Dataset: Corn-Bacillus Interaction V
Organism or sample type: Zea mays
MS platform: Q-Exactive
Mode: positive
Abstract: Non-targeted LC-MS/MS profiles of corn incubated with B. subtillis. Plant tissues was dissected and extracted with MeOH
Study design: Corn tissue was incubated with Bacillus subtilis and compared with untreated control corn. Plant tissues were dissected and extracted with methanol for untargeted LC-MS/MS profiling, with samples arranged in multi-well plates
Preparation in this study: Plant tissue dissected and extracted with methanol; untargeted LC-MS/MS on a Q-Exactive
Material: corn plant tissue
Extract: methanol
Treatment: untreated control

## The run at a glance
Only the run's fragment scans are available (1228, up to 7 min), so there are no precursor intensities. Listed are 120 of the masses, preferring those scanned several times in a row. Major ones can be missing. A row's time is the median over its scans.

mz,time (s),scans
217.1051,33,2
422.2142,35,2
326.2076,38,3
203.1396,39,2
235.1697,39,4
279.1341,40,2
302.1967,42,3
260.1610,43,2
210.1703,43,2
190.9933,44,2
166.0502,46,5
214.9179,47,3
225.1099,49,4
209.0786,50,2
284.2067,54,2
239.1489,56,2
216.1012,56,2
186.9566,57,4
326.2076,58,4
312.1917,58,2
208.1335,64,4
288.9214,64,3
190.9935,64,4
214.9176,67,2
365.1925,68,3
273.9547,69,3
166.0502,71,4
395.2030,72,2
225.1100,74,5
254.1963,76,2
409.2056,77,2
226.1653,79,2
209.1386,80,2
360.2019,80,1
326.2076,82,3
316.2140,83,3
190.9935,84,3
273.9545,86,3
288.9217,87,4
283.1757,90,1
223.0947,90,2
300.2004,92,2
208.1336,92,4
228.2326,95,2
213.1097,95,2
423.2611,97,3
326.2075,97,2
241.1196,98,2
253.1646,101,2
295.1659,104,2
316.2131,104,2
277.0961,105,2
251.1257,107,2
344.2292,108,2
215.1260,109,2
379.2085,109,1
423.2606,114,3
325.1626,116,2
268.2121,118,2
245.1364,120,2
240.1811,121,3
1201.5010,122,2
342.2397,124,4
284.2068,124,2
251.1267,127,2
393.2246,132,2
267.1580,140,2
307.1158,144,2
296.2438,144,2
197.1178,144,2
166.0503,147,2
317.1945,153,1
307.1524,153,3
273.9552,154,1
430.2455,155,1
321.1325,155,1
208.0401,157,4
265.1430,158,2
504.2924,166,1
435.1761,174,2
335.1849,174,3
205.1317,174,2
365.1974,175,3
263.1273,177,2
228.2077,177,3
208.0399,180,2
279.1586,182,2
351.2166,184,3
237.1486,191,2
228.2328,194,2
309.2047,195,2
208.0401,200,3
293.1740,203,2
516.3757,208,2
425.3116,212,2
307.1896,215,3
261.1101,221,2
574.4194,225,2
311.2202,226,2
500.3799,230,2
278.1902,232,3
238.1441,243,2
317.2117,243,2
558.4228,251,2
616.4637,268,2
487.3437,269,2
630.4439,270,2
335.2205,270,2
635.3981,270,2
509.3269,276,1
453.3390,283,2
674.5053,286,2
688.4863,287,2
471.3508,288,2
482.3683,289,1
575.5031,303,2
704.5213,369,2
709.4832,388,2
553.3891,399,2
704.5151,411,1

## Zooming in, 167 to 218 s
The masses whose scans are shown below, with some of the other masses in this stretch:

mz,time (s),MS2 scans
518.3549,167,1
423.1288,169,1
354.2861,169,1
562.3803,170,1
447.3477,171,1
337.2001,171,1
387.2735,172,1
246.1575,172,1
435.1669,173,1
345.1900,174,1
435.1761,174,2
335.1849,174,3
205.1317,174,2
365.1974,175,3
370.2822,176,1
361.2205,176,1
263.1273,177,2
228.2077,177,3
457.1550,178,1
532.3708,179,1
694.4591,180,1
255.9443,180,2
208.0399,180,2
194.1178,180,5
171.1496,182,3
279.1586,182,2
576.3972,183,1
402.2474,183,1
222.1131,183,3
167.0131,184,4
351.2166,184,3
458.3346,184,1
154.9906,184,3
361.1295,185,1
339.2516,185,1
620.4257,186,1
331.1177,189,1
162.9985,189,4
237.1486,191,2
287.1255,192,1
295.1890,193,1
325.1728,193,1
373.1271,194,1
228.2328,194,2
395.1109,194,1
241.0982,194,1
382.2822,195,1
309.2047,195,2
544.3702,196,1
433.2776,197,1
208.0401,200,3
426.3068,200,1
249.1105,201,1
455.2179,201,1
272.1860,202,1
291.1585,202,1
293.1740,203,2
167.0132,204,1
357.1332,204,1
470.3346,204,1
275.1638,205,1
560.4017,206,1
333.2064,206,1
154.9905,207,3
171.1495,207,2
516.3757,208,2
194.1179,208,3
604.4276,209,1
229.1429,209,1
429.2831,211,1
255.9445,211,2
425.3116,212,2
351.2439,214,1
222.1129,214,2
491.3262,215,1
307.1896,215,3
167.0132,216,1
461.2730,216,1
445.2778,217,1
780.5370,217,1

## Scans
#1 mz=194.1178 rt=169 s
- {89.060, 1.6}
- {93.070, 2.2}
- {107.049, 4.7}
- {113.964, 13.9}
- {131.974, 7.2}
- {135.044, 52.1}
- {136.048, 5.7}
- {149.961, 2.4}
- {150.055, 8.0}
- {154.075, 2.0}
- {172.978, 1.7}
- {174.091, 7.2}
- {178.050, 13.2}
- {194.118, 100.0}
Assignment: Likely formula C11H15NO2 ([M+H]+, ion C11H16NO2+).
Fragment ions: m/z 194.118 C11H16NO2+ (precursor) | m/z 150.055 C8H8NO2+ | m/z 135.044 C8H7O2+ | m/z 107.049 C7H7O+ | m/z 93.070 C7H9+

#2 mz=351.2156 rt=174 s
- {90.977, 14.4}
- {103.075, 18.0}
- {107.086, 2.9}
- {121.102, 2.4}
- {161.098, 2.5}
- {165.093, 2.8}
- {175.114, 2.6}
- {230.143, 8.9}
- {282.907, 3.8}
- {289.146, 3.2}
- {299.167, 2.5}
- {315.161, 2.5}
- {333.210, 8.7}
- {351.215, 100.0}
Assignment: Best ion formula, uncertain: C20H31O5+. A better scan would help confirm this.

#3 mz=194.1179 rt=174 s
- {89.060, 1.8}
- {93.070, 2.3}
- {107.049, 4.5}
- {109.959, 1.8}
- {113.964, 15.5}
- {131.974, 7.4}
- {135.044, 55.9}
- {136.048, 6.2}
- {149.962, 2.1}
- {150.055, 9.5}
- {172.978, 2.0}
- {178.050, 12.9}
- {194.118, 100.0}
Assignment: Likely formula C11H15NO2 ([M+H]+, ion C11H16NO2+).
Fragment ions: m/z 194.118 C11H16NO2+ (precursor) | m/z 150.055 C8H8NO2+ | m/z 135.044 C8H7O2+ | m/z 107.049 C7H7O+ | m/z 93.070 C7H9+

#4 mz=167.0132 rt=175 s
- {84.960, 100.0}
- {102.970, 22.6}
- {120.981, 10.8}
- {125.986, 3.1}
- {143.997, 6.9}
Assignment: Reads as inorganic or metal-containing ion.

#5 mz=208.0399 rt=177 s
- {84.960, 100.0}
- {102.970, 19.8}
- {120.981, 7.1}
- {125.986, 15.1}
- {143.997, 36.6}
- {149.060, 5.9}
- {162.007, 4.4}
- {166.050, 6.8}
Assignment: Likely calcium adduct ion: CaC7H10N3O2+.

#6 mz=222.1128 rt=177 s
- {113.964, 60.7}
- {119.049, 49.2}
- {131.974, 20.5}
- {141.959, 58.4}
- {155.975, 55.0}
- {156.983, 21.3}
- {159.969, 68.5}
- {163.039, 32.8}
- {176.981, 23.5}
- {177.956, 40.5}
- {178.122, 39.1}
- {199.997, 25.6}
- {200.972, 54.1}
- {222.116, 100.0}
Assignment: Precursor loses CO2 to 178.122, C3H9N to 163.039.

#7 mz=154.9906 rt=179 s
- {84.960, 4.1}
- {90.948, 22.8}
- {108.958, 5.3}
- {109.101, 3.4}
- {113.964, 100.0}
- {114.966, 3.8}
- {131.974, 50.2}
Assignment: Reads as inorganic or metal-containing ion.

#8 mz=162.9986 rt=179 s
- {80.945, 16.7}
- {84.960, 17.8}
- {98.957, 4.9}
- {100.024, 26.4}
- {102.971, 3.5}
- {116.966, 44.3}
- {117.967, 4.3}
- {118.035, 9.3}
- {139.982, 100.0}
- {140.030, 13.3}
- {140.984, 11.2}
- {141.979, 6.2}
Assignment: Reads as inorganic or metal-containing ion. A better scan would help confirm this.

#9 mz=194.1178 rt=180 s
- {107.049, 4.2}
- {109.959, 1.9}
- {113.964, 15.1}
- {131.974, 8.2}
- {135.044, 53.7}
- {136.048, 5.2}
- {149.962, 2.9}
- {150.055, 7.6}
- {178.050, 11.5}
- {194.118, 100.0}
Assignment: Likely formula C11H15NO2 ([M+H]+, ion C11H16NO2+).
Fragment ions: m/z 194.118 C11H16NO2+ (precursor) | m/z 150.055 C8H8NO2+ | m/z 135.044 C8H7O2+ | m/z 107.049 C7H7O+

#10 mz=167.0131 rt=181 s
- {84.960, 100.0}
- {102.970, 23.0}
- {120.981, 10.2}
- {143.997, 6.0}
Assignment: Likely calcium adduct ion: CaC5H7N2O2+.

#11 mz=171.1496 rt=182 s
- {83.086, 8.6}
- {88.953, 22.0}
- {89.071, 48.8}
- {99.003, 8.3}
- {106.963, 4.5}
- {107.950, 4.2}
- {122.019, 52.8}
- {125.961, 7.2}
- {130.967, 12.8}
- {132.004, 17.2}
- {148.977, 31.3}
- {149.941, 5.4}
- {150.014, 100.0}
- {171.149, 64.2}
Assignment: Best ion formula, uncertain: C9H19N2O+. This spectrum alone may not be enough to confirm it. Some main peaks are unassigned, so the spectrum may be mixed.

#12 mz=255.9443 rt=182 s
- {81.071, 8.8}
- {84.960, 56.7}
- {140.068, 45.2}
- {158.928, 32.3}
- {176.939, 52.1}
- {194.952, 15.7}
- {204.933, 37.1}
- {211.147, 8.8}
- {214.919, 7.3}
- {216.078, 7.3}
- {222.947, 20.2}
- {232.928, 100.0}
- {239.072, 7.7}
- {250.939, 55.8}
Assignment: Reads as inorganic or metal-containing ion.

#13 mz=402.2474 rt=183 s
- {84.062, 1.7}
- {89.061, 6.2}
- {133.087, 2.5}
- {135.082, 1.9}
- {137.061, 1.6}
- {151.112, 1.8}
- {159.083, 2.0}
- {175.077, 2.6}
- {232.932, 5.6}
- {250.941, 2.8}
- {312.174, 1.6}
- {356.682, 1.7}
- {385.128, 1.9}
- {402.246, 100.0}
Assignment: Small ions: 151.112 C10H15O+, 135.082 C9H11O+, 89.061 C4H9O2+. Possible markers: 89.061 (polyethylene glycol unit).

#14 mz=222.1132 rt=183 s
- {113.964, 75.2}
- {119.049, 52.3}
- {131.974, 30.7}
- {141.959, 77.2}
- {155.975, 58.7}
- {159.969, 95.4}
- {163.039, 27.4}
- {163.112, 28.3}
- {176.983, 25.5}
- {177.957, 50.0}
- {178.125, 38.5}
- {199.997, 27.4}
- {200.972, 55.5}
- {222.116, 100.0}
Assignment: Precursor loses C3H9N to 163.039.

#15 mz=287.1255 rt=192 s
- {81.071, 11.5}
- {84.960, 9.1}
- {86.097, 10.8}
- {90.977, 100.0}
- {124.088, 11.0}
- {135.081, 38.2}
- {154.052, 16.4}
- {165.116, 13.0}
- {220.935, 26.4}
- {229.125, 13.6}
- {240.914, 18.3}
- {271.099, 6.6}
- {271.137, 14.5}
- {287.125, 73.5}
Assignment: Small ions: 86.097 C5H12N+, 81.071 C6H9+.

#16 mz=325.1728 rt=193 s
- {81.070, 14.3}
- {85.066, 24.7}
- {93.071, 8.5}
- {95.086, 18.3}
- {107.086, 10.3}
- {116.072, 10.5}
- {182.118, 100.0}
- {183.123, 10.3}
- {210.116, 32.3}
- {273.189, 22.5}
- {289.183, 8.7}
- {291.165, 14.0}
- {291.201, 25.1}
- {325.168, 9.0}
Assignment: Small ions: 116.072 C5H10NO2+, 107.086 C8H11+, 95.086 C7H11+, 93.071 C7H9+, 85.066 C5H9O+, 81.070 C6H9+.

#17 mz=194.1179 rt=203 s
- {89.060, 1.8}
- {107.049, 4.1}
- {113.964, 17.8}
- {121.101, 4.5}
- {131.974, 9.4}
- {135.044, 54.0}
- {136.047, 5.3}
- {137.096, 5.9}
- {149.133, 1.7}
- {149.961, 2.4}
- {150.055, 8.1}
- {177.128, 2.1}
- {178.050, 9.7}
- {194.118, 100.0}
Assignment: Likely formula C11H15NO2 ([M+H]+, ion C11H16NO2+).
Fragment ions: m/z 194.118 C11H16NO2+ (precursor) | m/z 150.055 C8H8NO2+ | m/z 137.096 C9H13O+ | m/z 135.044 C8H7O2+ | m/z 121.101 C9H13+ | m/z 107.049 C7H7O+

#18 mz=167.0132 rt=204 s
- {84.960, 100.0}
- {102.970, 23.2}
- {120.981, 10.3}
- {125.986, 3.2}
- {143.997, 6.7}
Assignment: Reads as inorganic or metal-containing ion.

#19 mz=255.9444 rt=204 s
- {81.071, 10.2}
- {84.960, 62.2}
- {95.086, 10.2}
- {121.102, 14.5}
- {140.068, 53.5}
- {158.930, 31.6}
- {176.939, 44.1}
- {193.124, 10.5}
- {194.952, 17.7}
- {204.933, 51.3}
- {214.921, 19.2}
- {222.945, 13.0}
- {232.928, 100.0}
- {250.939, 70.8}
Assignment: Reads as inorganic or metal-containing ion.

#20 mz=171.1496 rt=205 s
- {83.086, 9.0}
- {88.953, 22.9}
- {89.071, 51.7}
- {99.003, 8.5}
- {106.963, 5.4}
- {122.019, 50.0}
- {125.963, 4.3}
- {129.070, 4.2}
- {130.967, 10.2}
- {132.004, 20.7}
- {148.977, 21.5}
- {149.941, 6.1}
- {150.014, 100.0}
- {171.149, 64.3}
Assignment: Best ion formula, uncertain: C9H19N2O+. This spectrum alone may not be enough to confirm it. Some main peaks are unassigned, so the spectrum may be mixed.

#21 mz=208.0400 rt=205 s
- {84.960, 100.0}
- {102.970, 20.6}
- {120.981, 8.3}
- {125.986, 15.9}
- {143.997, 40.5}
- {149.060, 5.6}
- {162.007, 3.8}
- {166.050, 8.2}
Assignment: Likely calcium adduct ion: CaC7H10N3O2+.

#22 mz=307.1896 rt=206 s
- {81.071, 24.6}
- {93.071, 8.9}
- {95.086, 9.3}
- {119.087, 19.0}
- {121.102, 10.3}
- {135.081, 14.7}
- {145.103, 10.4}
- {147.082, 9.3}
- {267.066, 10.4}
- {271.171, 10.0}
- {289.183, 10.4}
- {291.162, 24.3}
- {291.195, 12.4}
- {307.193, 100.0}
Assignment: Best ion formula, uncertain: C18H27O4+.
Fragment ions: m/z 307.193 C18H27O4+ (precursor) | m/z 271.171 C18H23O2+ | m/z 135.081 C9H11O+ | m/z 121.102 C9H13+ | m/z 95.086 C7H11+ | m/z 93.071 C7H9+ | m/z 81.071 C6H9+

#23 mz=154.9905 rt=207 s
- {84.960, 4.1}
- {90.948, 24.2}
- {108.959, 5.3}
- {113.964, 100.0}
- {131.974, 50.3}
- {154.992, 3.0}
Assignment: Reads as inorganic or metal-containing ion.

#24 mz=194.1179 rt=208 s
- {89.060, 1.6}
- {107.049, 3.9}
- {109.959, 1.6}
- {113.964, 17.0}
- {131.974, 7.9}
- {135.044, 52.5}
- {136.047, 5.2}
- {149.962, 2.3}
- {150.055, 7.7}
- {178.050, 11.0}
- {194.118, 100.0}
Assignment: Likely formula C11H15NO2 ([M+H]+, ion C11H16NO2+).
Fragment ions: m/z 194.118 C11H16NO2+ (precursor) | m/z 150.055 C8H8NO2+ | m/z 135.044 C8H7O2+ | m/z 107.049 C7H7O+

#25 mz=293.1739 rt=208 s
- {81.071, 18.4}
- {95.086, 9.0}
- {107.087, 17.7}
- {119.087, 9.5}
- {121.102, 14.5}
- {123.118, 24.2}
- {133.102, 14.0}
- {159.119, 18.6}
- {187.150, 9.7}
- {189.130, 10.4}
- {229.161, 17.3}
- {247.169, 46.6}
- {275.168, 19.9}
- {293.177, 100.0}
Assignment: Precursor loses CH2O2 to 247.169. Small ions: 133.102 C10H13+, 121.102 C9H13+, 119.087 C9H11+, 107.087 C8H11+, 95.086 C7H11+, 81.071 C6H9+.

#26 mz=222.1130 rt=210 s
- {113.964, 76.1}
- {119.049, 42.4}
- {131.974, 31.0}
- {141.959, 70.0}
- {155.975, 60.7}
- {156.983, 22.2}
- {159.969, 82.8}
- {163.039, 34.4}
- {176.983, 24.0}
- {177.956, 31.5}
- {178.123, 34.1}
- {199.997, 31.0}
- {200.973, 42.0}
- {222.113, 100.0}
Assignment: Best ion formula, uncertain: C12H16NO3+. A better scan would help confirm this. Some main peaks are unassigned, so the spectrum may be mixed.

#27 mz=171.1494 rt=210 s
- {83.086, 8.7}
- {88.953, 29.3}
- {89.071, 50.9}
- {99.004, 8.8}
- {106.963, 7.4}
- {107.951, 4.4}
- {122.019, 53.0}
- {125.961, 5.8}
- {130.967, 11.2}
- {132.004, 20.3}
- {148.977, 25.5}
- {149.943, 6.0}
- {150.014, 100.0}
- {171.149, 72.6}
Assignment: Best ion formula, uncertain: C9H19N2O+. This spectrum alone may not be enough to confirm it. Some main peaks are unassigned, so the spectrum may be mixed.

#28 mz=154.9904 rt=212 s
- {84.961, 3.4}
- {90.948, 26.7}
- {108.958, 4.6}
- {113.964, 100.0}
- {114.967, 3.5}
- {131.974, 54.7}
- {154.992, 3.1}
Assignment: Reads as inorganic or metal-containing ion.

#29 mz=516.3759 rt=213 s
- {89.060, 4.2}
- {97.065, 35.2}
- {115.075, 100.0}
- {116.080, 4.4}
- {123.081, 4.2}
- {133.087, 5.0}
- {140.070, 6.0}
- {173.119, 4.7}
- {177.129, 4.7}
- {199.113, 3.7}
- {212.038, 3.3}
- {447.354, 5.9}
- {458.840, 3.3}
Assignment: Best ion formula, uncertain: C24H54NO10+. A better scan would help confirm this.
Fragment ions: m/z 177.129 C12H17O+ | m/z 133.087 C6H13O3+ | m/z 123.081 C8H11O+ | m/z 115.075 C6H11O2+ | m/z 97.065 C6H9O+ | m/z 89.060 C4H9O2+

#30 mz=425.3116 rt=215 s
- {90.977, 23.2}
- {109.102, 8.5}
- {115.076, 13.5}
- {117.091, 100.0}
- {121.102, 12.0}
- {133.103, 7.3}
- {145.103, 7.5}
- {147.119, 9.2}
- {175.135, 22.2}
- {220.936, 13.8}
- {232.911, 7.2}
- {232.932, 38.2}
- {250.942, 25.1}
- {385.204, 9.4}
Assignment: Likely PPG (7), CC(O)COC(C)COC(C)COC(C)COC(C)COC(C)COC(C)CO (C21H44O8, [M+H]+).
Structure candidates for C21H44O8 [M+H]+, most likely first: PPG (7), CC(O)COC(C)COC(C)COC(C)COC(C)COC(C)COC(C)CO 74% | CC(O)COCC(C)OCC(C)OCC(C)OCC(C)OCC(C)OCC(C)O 4% | not listed 22%
Fragment ions: m/z 121.102 C9H13+ | m/z 117.091 C6H13O2+ | m/z 115.076 C6H11O2+ | m/z 109.102 C8H13+

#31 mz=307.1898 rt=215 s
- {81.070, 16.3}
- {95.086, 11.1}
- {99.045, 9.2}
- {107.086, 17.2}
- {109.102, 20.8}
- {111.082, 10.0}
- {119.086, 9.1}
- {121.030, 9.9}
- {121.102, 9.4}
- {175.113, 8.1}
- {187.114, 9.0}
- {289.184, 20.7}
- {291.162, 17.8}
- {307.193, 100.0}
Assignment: Best ion formula, uncertain: C18H27O4+.
Fragment ions: m/z 307.193 C18H27O4+ (precursor) | m/z 175.113 C12H15O+ | m/z 121.102 C9H13+ | m/z 119.086 C9H11+ | m/z 111.082 C7H11O+ | m/z 109.102 C8H13+ | m/z 107.086 C8H11+ | m/z 99.045 C5H7O2+ | m/z 95.086 C7H11+ | m/z 81.070 C6H9+

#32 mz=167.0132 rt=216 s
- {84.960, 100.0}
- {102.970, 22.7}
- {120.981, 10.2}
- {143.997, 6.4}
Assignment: Reads as inorganic or metal-containing ion.

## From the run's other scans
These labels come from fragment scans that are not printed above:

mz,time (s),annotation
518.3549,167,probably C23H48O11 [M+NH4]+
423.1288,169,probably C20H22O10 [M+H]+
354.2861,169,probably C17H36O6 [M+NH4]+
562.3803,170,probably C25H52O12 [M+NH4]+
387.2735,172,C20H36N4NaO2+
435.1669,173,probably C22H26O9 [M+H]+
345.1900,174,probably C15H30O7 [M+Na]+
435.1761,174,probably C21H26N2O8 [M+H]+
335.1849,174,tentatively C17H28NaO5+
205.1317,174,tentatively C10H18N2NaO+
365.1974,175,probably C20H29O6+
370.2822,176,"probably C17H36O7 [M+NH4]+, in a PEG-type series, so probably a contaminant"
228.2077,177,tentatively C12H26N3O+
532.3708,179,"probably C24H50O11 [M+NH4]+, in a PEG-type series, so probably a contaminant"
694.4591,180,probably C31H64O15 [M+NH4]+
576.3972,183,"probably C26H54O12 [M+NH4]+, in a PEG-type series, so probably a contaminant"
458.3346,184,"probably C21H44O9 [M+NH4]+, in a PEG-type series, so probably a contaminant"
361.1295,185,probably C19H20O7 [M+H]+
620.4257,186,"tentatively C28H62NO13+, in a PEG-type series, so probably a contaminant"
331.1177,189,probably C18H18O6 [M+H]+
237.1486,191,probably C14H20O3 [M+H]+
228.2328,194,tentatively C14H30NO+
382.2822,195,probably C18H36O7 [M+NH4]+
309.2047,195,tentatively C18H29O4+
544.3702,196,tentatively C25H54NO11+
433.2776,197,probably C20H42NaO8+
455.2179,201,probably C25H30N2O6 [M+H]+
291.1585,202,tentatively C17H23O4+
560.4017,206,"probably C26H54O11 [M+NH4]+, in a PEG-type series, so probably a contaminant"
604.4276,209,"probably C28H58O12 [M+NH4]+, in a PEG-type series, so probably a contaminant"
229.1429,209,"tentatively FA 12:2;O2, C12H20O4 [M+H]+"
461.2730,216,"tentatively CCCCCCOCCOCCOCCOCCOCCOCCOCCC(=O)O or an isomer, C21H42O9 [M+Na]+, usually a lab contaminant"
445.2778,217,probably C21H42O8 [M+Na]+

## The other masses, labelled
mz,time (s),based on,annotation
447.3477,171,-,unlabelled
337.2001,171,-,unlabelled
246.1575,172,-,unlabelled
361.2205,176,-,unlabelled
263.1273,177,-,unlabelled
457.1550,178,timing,probably [M+Na]+ of the molecule that gives 435.1761 (C21H26N2O8)
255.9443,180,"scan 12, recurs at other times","probably an inorganic or metal-containing ion (perhaps background, or a peak's tail)"
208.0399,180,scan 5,probably a calcium adduct ion
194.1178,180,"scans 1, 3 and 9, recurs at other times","probably C11H15NO2 [M+H]+ (perhaps background, or a peak's tail)"
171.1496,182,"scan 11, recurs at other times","tentatively C9H19N2O+ (the spectrum may be mixed) (perhaps background, or a peak's tail)"
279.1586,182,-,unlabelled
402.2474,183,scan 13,unlabelled
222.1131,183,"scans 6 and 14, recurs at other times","unlabelled (perhaps background, or a peak's tail)"
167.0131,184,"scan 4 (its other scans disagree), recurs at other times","probably an inorganic or metal-containing ion (perhaps background, or a peak's tail)"
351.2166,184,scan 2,tentatively C20H31O5+
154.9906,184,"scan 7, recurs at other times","probably an inorganic or metal-containing ion (perhaps background, or a peak's tail)"
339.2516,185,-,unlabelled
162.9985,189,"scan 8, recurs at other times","probably an inorganic or metal-containing ion (perhaps background, or a peak's tail)"
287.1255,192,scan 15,unlabelled
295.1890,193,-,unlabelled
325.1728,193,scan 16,unlabelled
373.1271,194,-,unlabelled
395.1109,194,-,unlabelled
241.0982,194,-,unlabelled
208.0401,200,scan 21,probably a calcium adduct ion
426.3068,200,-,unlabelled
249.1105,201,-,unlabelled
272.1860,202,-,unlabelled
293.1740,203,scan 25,unlabelled
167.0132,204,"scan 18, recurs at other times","probably an inorganic or metal-containing ion (perhaps background, or a peak's tail)"
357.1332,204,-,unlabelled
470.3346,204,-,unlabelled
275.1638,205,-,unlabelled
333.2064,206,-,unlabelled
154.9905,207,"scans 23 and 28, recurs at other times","probably an inorganic or metal-containing ion (perhaps background, or a peak's tail)"
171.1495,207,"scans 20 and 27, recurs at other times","tentatively C9H19N2O+ (the spectrum may be mixed) (perhaps background, or a peak's tail)"
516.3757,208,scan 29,"tentatively C24H54NO10+, in a PEG-type series, so probably a contaminant"
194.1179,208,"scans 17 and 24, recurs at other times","probably C11H15NO2 [M+H]+ (perhaps background, or a peak's tail)"
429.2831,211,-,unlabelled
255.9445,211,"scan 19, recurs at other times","probably an inorganic or metal-containing ion (perhaps background, or a peak's tail)"
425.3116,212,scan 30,"likely PPG (7), C21H44O8 [M+H]+, usually a lab contaminant"
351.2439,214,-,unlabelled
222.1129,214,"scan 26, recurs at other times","tentatively C12H16NO3+ (the spectrum may be mixed) (perhaps background, or a peak's tail)"
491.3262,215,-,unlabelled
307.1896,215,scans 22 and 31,tentatively C18H27O4+
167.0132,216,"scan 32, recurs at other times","probably an inorganic or metal-containing ion (perhaps background, or a peak's tail)"
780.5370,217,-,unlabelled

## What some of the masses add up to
- At 174 s, 2 masses probably come from one molecule, C21H26N2O8: 435.1761 [M+H]+ and 457.1550 [M+Na]+.